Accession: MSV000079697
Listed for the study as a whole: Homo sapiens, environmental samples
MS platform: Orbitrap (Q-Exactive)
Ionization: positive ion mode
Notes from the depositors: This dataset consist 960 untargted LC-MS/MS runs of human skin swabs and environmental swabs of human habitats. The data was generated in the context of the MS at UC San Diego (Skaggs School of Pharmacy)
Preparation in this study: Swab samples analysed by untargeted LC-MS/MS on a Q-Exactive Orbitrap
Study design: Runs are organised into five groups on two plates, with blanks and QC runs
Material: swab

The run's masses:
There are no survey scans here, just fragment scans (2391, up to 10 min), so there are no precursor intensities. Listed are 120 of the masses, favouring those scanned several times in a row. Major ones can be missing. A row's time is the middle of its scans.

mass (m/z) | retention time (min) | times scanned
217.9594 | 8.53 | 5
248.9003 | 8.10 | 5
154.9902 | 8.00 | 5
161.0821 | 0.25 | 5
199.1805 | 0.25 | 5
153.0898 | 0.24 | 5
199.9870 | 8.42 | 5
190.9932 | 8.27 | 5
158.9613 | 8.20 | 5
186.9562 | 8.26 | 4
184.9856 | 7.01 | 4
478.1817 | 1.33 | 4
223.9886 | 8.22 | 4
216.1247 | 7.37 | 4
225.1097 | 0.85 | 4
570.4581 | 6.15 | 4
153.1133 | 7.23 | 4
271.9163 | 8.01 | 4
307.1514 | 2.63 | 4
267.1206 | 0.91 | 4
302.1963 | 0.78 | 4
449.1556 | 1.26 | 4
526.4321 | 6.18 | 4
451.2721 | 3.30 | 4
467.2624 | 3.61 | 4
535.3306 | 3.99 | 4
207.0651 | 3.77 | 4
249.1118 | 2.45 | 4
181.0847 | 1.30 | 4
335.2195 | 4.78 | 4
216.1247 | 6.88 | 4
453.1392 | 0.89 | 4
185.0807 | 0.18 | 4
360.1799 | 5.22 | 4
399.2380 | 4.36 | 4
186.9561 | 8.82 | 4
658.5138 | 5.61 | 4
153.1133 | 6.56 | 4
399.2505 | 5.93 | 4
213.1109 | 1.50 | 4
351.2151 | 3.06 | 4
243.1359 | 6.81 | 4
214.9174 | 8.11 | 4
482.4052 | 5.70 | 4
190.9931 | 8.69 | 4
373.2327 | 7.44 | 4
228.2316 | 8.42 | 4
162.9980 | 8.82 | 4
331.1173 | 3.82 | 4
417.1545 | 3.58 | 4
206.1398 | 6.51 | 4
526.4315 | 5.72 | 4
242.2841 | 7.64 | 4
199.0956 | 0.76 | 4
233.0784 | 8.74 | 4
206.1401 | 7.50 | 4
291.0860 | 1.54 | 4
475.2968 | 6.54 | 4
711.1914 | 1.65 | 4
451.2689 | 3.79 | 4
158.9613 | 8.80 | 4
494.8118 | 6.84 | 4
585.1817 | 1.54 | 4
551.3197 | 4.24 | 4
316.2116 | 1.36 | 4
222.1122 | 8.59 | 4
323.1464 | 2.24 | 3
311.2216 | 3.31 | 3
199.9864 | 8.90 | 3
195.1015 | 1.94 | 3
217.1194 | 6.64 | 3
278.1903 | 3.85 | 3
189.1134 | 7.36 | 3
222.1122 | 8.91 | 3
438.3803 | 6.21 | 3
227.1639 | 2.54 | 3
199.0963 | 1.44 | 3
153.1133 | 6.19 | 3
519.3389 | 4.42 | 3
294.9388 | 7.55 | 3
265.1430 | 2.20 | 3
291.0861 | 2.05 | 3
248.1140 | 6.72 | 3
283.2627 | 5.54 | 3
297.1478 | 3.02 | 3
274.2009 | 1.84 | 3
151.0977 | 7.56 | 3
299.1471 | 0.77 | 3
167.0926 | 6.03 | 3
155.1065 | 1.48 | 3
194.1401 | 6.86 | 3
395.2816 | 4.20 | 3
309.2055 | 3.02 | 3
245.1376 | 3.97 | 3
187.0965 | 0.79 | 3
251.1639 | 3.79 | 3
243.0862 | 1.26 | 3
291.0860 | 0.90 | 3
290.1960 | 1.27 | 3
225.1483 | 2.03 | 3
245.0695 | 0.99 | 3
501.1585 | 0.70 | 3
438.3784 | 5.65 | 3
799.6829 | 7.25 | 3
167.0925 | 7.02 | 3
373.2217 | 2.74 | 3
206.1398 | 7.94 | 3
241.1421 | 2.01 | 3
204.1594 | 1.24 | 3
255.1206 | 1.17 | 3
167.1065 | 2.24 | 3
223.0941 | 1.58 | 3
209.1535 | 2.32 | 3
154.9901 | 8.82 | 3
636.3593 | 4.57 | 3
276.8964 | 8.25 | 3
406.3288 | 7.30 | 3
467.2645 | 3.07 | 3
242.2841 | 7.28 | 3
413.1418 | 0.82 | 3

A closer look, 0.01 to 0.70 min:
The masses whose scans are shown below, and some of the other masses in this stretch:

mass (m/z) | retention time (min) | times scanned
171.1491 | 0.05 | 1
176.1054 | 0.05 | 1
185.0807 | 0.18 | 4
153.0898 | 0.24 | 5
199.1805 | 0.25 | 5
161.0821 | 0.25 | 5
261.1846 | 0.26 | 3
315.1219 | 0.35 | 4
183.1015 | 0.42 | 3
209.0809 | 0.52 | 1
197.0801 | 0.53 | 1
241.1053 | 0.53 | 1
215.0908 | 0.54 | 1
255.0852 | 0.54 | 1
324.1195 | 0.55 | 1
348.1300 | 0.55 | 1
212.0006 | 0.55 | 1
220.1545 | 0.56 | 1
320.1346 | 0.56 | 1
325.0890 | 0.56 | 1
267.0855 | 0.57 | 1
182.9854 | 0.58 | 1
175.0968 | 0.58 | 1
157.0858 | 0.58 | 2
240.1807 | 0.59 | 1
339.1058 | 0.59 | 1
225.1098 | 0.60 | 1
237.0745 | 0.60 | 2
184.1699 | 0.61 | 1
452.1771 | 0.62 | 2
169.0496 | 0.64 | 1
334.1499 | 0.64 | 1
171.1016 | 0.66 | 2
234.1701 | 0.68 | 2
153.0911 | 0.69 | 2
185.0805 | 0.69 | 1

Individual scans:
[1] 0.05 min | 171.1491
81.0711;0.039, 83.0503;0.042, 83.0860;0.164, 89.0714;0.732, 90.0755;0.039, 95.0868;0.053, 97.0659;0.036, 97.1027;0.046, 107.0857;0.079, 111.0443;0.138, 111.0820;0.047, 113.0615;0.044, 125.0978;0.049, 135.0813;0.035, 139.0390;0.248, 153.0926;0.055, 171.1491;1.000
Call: C9H19N2O+; most likely C9H18N2O as [M+H]+. No structure assigned. Confidence 0.89.
Peak assignments:
171.1491 C9H19N2O+ (precursor)
107.0857 C8H11+
89.0714 C3H9N2O+ (C6H10 lost)
83.0860 C6H11+ (C3H8N2O lost)
Candidates for C9H18N2O [M+H]+, with the chance of each:
0.25 3-Cyclohexyl-1,1-dimethylurea, CN(C)C(=O)NC1CCCCC1
0.05 1-Cyclohexyl-3-ethylurea, CCNC(=O)NC1CCCCC1
0.70 none of these

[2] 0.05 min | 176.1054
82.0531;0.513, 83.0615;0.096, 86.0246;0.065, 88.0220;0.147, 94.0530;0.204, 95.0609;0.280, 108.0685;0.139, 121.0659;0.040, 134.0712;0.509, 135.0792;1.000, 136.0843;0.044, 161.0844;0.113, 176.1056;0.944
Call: Fragments with one fitting formula: 134.0712 C7H8N3+. No formula scored well. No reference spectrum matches.

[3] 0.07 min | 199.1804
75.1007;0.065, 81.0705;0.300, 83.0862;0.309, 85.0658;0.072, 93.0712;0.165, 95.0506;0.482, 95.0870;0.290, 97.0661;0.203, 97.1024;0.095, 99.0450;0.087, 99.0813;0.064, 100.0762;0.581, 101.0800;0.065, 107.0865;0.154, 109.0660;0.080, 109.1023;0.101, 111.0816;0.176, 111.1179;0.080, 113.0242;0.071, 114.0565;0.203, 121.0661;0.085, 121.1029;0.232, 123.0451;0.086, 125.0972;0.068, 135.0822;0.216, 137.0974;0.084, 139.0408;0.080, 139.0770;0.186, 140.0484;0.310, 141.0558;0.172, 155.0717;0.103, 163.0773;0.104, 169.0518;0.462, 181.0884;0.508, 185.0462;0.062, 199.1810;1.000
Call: Best ion formula, uncertain: C11H23N2O+. This ion alone may not settle the call.

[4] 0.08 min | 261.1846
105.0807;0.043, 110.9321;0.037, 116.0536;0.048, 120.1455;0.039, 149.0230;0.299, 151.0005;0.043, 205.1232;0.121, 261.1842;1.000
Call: Best ion formula, uncertain: C17H25O2+. This scan alone may not settle the call.

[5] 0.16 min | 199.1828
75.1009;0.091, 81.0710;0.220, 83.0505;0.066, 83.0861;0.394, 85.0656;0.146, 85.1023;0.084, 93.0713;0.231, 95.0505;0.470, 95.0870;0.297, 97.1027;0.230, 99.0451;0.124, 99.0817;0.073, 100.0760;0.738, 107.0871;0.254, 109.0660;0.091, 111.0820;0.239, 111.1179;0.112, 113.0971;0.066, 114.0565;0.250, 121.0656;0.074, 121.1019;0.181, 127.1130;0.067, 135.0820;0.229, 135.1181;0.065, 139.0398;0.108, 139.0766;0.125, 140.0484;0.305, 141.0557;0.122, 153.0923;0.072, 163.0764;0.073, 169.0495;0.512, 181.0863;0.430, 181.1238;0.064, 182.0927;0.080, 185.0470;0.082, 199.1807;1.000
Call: No formula scored well. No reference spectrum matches.

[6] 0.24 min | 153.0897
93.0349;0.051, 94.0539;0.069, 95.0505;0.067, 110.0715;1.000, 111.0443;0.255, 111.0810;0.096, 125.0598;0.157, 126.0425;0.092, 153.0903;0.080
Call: C9H13O2+; most likely C9H12O2 as [M+H]+. No structure assigned.

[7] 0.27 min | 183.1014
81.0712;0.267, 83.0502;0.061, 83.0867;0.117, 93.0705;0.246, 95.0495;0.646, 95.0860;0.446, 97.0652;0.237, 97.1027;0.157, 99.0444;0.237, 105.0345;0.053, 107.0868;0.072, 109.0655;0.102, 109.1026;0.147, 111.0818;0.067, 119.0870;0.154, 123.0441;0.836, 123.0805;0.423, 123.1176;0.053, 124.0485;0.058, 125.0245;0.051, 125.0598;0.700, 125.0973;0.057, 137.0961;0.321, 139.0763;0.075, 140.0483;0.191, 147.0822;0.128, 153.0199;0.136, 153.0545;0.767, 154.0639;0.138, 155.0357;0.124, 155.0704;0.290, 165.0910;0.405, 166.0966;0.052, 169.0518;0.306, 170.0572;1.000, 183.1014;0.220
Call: C10H15O3+; most likely C10H14O3 as [M+H]+. No structure assigned. Confidence 0.85.
Peak assignments:
183.1014 C10H15O3+ (precursor)
165.0910 C10H13O2+ (H2O lost)
155.0704 C8H11O3+ (C2H4 lost)
153.0545 C8H9O3+ (C2H6 lost)
139.0763 C8H11O2+ (C2H4O lost)
137.0961 C9H13O+ (CH2O2 lost)
125.0598 C7H9O2+ (C3H6O lost)
123.0441 C7H7O2+ (C3H8O lost)
109.0655 C7H9O+ (C3H6O2 lost)
99.0444 C5H7O2+ (C5H8O lost)
97.0652 C6H9O+ (C4H6O2 lost)
95.0860 C7H11+ (C3H4O3 lost)
95.0495 C6H7O+ (C4H8O2 lost)
93.0705 C7H9+ (C3H6O3 lost)

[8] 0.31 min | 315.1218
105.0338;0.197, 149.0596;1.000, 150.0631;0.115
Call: Likely Diethylene glycol dibenzoate, O=C(OCCOCCOC(=O)c1ccccc1)c1ccccc1 or a close isomer (C18H18O5, [M+H]+). Confidence 0.89.
Peak assignments:
149.0596 C9H9O2+
105.0338 C7H5O+
Candidates for C18H18O5 [M+H]+, with the chance of each:
0.42 Diethylene glycol dibenzoate, O=C(OCCOCCOC(=O)c1ccccc1)c1ccccc1
0.58 none of these

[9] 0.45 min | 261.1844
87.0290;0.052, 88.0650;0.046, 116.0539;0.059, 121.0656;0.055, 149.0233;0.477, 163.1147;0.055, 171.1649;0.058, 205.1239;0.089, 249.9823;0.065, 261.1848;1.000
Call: Best ion formula, uncertain: C17H25O2+. This scan alone may not settle the call.

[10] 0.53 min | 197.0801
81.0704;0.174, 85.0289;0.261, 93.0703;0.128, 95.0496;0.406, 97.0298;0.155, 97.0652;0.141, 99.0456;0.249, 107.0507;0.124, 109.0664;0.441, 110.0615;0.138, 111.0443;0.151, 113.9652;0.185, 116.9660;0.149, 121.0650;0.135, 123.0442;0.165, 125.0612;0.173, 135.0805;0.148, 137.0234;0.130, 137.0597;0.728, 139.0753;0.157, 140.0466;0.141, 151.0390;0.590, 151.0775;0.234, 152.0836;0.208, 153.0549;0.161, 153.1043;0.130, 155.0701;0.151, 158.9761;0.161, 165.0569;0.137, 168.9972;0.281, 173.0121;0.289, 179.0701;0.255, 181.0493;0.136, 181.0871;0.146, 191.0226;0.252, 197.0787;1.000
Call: Precursor loses H2O to 179.0701, C2H2O to 155.0701, C2H6O to 151.0390, C2H4O2 to 137.0597. Fragments with one fitting formula: 155.0701 C8H11O3+, 153.0549 C8H9O3+, 139.0753 C8H11O2+, 137.0597 C8H9O2+, 123.0442 C7H7O2+, 121.0650 C8H9O+, 111.0443 C6H7O2+, 97.0652 C6H9O+, 95.0496 C6H7O+, 93.0703 C7H9+, 85.0289 C4H5O2+, 81.0704 C6H9+. No formula scored well. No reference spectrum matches.

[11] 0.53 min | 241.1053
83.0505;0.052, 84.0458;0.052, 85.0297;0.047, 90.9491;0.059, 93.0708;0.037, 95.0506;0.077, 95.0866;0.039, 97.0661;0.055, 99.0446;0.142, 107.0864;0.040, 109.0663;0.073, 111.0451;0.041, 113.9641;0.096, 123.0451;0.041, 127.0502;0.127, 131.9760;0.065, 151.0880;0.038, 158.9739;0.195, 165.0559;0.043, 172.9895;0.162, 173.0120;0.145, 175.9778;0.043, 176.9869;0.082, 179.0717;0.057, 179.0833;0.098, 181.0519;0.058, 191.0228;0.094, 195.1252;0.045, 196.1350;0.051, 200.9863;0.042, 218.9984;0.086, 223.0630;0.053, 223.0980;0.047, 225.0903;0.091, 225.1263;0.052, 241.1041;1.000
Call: Fragments with one fitting formula: 99.0446 C5H7O2+. No formula scored well. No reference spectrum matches.

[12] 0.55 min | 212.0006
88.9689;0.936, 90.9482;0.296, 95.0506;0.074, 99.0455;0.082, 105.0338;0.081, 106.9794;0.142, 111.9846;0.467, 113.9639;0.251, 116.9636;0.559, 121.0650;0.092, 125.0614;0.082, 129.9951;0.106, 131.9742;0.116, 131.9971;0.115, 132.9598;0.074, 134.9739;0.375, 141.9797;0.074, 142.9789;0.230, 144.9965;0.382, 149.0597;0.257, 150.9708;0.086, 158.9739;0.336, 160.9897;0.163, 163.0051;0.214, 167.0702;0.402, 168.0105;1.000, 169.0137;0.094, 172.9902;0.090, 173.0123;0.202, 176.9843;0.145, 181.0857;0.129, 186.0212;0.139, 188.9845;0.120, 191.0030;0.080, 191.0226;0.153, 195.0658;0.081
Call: Reads as iron adduct ion (FeC7H10NO3+). Confidence 0.93.

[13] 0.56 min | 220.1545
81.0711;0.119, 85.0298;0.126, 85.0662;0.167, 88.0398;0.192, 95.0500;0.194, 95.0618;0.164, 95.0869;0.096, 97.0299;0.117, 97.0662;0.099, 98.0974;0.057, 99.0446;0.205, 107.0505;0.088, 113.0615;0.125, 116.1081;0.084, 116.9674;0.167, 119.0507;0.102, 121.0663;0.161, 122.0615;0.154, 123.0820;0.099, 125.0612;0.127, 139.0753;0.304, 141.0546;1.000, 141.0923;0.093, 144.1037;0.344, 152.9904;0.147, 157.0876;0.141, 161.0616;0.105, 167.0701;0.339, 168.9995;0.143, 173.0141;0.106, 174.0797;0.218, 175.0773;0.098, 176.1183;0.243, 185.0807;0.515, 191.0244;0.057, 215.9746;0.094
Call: Best ion formula, uncertain: C10H22NO4+. This scan alone may not settle the call. Much of the strong signal is not assigned to this ion.

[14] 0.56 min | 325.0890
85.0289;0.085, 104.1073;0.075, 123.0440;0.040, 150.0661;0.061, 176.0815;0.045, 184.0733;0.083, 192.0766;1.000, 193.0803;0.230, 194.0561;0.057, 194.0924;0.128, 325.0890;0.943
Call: Best ion formula, uncertain: C13H18NaO8+. Confidence 0.85.
Peak assignments:
325.0890 C13H18NaO8+ (precursor)
123.0440 C7H7O2+
85.0289 C4H5O2+

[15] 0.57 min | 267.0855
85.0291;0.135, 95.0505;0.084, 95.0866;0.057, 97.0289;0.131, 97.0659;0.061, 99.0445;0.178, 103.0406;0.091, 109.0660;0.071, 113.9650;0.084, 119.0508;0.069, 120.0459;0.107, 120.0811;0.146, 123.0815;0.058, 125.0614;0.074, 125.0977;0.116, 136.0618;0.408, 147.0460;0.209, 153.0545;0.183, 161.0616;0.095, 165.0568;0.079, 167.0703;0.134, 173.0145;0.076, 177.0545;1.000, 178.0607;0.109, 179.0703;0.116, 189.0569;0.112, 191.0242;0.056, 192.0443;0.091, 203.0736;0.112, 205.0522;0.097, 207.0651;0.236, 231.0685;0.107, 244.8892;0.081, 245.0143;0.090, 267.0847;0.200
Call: Precursor loses C2H4O2 to 207.0651. Fragments with one fitting formula: 153.0545 C8H9O3+, 136.0618 C5H6N5+, 120.0811 C8H10N+, 99.0445 C5H7O2+, 97.0289 C5H5O2+. Possible markers: 136.0618 (protonated adenine). No formula scored well. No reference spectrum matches.

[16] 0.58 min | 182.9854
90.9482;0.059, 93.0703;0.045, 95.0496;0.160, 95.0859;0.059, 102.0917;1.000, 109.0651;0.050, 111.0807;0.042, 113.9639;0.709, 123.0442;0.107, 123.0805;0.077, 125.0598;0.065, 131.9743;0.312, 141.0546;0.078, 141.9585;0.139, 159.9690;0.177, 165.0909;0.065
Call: Reads as iron adduct ion (FeC5H7N2O2+). Confidence 0.70.

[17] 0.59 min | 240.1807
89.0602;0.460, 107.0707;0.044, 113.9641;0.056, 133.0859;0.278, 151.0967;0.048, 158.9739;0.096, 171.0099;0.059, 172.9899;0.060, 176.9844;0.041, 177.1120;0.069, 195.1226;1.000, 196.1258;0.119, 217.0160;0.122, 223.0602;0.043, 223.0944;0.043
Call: [M+NH4]+ of C10H22O5; best candidate, uncertain: 3,6,9,12-Tetraoxatetradecan-1-ol, CCOCCOCCOCCOCCO. Confidence 0.70. Class: Organooxygen compounds.
Peak assignments:
195.1226 C8H19O5+ (C2H7N lost)
177.1120 C8H17O4+
151.0967 C6H15O4+ (C4H11NO lost)
107.0707 C4H11O3+
89.0602 C4H9O2+
Candidates for C10H22O5 [M+NH4]+, with the chance of each:
0.70 3,6,9,12-Tetraoxatetradecan-1-ol, CCOCCOCCOCCOCCO
0.30 none of these

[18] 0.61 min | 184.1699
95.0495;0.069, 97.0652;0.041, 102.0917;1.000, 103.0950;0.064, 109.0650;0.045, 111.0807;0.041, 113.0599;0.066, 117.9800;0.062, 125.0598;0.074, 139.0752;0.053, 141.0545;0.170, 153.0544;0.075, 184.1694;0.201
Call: C11H22NO+; most likely C11H21NO as [M+H]+. No structure assigned. Confidence 0.75.
Peak assignments:
184.1694 C11H22NO+ (precursor)
111.0807 C7H11O+ (C4H11N lost)
102.0917 C5H12NO+ (C6H10 lost)
97.0652 C6H9O+ (C5H13N lost)
95.0495 C6H7O+

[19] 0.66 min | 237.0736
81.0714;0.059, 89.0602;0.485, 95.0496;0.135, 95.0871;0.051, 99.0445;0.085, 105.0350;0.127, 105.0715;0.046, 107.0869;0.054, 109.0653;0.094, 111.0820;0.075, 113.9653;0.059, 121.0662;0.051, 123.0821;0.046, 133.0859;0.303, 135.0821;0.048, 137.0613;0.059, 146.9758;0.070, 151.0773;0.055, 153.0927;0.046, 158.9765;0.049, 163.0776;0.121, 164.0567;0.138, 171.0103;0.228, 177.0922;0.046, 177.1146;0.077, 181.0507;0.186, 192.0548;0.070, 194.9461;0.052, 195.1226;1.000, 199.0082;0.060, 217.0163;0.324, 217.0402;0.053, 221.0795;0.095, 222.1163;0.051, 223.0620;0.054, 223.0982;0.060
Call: Best ion formula, uncertain: C10H14NaO5+. This ion alone may not settle the call. Much of the strong signal is not assigned to this ion.

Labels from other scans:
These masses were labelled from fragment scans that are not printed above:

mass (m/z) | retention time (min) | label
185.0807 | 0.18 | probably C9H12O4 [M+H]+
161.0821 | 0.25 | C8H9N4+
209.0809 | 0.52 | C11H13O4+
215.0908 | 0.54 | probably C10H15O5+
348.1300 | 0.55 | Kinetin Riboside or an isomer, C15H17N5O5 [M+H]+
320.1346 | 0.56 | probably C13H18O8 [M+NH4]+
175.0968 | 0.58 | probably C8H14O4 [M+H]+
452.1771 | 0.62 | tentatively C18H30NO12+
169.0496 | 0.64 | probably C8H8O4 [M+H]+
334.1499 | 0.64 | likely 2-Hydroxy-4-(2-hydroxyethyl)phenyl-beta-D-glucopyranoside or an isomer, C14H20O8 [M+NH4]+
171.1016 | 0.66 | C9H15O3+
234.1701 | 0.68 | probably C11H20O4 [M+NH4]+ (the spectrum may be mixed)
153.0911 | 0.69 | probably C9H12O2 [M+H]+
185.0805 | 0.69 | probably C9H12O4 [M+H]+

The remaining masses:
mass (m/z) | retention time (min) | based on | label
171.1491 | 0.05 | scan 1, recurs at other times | probably C9H18N2O [M+H]+ (perhaps background, or a peak's tail)
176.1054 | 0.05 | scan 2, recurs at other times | no label (perhaps background, or a peak's tail)
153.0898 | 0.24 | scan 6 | probably C9H12O2 [M+H]+
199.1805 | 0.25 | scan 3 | tentatively C11H23N2O+
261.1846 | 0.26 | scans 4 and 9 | tentatively C17H25O2+
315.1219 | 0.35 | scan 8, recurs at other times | likely Diethylene glycol dibenzoate or an isomer, C18H18O5 [M+H]+, usually a lab contaminant (perhaps background, or a peak's tail)
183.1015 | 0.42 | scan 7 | probably C10H14O3 [M+H]+
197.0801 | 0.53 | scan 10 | no label
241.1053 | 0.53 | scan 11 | no label
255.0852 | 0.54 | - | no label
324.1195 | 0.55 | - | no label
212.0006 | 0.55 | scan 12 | probably an iron adduct ion
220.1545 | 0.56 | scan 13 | tentatively C10H22NO4+ (the spectrum may be mixed)
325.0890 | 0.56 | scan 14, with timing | probably [M+Na]+ of the molecule that gives 320.1346 (C13H18O8)
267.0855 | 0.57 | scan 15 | no label
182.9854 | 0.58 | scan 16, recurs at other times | probably an iron adduct ion (perhaps background, or a peak's tail)
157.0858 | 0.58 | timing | probably [M+H-H2O]+ of the molecule that gives 175.0968 (C8H14O4)
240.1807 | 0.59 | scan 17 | tentatively 3,6,9,12-Tetraoxatetradecan-1-ol, C10H22O5 [M+NH4]+, usually a lab contaminant
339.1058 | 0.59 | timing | probably [M+Na]+ of the molecule that gives 334.1499 (C14H20O8)
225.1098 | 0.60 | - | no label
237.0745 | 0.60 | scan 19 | tentatively C10H14NaO5+ (the spectrum may be mixed)
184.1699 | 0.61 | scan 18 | probably C11H21NO [M+H]+

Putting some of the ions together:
- At 0.56 min, 2 masses probably come from one molecule, C13H18O8: 320.1346 [M+NH4]+ and 325.0890 [M+Na]+.
- At 0.58 min, 2 masses probably come from one molecule, C8H14O4: 175.0968 [M+H]+ and 157.0858 [M+H-H2O]+.
- At 0.64 min, 2 masses probably come from one molecule, likely 2-Hydroxy-4-(2-hydroxyethyl)phenyl-beta-D-glucopyranoside or an isomer (C14H20O8): 334.1499 [M+NH4]+ and 339.1058 [M+Na]+.